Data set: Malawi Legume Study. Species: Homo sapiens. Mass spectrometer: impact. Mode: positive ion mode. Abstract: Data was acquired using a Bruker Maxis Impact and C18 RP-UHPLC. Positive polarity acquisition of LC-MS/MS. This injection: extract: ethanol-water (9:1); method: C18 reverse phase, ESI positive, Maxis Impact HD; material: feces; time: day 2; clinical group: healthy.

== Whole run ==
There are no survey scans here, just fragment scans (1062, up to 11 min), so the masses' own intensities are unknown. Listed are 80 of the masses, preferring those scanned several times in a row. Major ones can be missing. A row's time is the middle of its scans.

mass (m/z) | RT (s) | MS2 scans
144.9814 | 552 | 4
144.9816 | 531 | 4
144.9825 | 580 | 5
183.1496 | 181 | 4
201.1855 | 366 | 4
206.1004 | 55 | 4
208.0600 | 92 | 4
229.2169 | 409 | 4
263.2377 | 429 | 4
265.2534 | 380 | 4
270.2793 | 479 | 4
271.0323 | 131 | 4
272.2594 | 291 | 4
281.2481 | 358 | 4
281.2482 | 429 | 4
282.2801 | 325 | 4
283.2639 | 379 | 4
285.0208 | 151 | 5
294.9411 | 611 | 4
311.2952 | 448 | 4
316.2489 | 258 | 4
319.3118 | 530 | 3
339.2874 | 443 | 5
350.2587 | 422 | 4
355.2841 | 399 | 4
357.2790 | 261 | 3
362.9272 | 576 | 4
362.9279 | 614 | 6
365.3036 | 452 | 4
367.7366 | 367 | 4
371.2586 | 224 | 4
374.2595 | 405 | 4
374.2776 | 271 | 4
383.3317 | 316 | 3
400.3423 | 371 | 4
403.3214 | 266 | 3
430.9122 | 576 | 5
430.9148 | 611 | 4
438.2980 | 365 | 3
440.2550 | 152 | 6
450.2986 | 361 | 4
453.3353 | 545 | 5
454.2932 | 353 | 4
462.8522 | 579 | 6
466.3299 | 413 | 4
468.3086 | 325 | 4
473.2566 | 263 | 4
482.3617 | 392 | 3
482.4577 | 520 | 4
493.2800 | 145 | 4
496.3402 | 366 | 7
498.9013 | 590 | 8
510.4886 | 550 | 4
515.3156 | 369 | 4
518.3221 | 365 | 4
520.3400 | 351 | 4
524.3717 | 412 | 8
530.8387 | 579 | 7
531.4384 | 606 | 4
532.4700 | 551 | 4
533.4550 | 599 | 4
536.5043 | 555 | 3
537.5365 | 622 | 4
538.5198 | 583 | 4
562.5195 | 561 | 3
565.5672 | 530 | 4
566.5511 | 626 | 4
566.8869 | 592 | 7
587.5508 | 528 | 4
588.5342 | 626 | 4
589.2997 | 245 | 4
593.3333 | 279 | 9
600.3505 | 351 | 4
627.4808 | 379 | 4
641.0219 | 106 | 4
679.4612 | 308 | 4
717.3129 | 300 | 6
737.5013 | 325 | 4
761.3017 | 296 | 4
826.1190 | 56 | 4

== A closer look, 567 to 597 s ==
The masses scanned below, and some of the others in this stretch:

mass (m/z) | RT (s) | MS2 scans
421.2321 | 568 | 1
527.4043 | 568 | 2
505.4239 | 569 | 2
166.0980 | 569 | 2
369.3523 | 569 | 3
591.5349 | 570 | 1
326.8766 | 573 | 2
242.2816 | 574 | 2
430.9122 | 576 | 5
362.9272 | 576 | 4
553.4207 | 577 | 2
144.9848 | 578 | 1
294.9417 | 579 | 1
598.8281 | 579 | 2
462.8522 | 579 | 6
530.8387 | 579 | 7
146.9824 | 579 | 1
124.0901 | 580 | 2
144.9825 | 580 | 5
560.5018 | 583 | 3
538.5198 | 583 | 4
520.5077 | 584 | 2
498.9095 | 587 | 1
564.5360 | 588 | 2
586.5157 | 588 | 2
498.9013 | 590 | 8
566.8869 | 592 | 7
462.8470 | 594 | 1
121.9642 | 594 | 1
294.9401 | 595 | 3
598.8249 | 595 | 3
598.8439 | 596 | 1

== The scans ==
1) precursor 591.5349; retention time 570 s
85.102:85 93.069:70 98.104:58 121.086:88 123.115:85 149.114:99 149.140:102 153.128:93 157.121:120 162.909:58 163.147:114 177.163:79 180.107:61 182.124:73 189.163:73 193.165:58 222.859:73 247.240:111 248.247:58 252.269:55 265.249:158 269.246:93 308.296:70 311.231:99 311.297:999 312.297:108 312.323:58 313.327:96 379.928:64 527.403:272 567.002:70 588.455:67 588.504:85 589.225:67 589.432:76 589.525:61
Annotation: Tentative composition C38H71O4+.

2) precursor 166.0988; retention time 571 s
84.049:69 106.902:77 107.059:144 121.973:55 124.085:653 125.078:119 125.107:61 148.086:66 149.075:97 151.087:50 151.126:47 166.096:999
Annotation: Small ions: 151.087 C8H11N2O+.

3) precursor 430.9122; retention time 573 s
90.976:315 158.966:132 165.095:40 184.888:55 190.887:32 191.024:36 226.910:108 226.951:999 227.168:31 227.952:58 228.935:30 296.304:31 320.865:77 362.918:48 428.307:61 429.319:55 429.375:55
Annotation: Likely salt cluster ion.

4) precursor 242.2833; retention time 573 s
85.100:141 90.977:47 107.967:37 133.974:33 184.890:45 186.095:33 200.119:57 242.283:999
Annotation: Composition C16H36N+; not identified further. A better scan would help confirm this.

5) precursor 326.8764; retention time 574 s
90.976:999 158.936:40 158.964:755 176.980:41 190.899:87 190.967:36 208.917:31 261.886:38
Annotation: Likely inorganic or metal-containing ion.

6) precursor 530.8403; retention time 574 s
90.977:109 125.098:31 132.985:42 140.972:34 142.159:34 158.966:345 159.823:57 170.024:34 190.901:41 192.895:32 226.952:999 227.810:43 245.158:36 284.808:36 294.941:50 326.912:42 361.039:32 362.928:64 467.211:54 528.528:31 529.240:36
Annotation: Likely inorganic or metal-containing ion.

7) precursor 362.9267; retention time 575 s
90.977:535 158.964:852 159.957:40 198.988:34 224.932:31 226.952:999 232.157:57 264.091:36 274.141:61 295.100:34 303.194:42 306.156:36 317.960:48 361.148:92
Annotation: Likely salt cluster ion.

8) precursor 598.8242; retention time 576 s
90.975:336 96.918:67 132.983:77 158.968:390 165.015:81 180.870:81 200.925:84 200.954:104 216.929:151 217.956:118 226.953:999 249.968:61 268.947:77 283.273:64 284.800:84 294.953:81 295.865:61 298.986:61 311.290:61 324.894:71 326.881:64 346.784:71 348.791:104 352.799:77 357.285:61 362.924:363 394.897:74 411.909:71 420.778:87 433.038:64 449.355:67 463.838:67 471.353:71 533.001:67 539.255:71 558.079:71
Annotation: Likely inorganic or metal-containing ion.

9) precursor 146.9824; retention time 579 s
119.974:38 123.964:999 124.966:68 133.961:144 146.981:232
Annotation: Likely inorganic or metal-containing ion.

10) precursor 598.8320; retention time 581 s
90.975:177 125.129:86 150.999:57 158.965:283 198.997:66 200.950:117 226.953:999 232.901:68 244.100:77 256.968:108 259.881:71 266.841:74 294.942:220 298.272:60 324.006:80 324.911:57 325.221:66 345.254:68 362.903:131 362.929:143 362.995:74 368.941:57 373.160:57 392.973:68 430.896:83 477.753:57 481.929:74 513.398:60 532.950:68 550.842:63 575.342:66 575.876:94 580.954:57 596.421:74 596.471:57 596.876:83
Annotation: Likely inorganic or metal-containing ion.

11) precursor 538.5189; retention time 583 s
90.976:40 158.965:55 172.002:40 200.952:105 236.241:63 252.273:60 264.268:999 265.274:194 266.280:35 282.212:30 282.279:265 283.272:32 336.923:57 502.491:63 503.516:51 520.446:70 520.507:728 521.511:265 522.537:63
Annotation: Fragments are those of a ceramide. Mass fits Cer 18:1;O2/16:0, C34H67NO3, as [M+H]+. Double-bond positions are not determined.
Peaks: 520.507 = C34H66NO2+ | 282.279 = C18H36NO+ | 264.268 = C18H34N+

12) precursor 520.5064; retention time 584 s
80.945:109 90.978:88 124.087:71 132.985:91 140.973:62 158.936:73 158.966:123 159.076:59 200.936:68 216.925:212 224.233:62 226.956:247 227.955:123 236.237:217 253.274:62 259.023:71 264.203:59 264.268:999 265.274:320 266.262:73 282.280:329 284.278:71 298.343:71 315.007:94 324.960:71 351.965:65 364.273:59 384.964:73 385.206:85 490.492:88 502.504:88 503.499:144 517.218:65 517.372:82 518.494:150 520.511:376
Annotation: Elutes with scan 11, and together they fit one molecule, C34H67NO3, as [M+H]+ there and [M+H-H2O]+ here. So this ion is probably C34H66NO2+.
Peaks: 520.511 = C34H66NO2+ (precursor) | 282.280 = C18H36NO+ | 264.268 = C18H34N+ | 236.237 = C16H30N+

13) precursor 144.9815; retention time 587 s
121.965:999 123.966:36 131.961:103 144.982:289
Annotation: Likely inorganic or metal-containing ion.

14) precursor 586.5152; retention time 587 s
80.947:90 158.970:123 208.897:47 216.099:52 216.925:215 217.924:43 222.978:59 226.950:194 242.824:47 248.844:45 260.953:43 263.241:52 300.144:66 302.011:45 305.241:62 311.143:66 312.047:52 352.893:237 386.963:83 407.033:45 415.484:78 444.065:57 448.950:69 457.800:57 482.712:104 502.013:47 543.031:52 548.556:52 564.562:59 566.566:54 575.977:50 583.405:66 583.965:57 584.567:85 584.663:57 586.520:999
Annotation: Composition C36H69NNaO3+; not identified further. Another ion of the same compound would help confirm this.

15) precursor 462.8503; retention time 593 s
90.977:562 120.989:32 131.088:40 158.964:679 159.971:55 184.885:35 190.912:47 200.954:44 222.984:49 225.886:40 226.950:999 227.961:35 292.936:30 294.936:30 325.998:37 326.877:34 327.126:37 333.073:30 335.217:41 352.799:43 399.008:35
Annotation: Likely inorganic or metal-containing ion.

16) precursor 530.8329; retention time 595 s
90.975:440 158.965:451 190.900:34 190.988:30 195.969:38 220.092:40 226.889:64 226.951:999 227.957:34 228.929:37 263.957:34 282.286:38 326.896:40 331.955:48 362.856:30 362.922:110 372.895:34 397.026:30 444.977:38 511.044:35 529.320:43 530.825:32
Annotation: Likely inorganic or metal-containing ion.

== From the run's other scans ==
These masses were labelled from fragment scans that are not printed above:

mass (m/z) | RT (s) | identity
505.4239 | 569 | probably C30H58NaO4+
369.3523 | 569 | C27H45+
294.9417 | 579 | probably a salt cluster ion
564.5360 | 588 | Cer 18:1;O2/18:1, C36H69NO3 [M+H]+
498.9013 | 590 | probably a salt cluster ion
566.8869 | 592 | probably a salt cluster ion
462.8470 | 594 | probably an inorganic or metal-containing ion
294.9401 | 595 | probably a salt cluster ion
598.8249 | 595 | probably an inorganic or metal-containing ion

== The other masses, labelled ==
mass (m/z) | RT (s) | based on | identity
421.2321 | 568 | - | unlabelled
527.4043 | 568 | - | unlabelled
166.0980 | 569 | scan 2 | unlabelled
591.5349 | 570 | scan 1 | tentatively C38H71O4+
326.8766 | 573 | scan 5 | probably an inorganic or metal-containing ion
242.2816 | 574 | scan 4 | probably C16H36N+
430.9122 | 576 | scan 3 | probably a salt cluster ion
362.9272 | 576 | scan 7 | probably a salt cluster ion
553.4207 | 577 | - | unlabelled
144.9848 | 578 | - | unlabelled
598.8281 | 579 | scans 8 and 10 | probably an inorganic or metal-containing ion
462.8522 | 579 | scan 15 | probably an inorganic or metal-containing ion
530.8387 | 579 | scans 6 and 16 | probably an inorganic or metal-containing ion
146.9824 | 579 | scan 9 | probably an inorganic or metal-containing ion
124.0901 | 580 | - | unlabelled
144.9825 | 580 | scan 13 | probably an inorganic or metal-containing ion
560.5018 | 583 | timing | probably [M+Na]+ of the molecule that gives 538.5198 (Cer 18:1;O2/16:0)
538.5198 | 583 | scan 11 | Cer 18:1;O2/16:0, C34H67NO3 [M+H]+
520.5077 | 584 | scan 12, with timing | probably [M+H-H2O]+ of the molecule that gives 538.5198 (Cer 18:1;O2/16:0)
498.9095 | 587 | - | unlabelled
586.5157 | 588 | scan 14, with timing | probably [M+Na]+ of the molecule that gives 564.5360 (Cer 18:1;O2/18:1)
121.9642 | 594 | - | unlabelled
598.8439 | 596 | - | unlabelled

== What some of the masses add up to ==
- At 583 s, 3 masses probably come from one molecule, Cer 18:1;O2/16:0 (C34H67NO3): 538.5198 [M+H]+, 560.5018 [M+Na]+ and 520.5077 [M+H-H2O]+.
- At 588 s, 2 masses probably come from one molecule, Cer 18:1;O2/18:1 (C36H69NO3): 564.5360 [M+H]+ and 586.5157 [M+Na]+.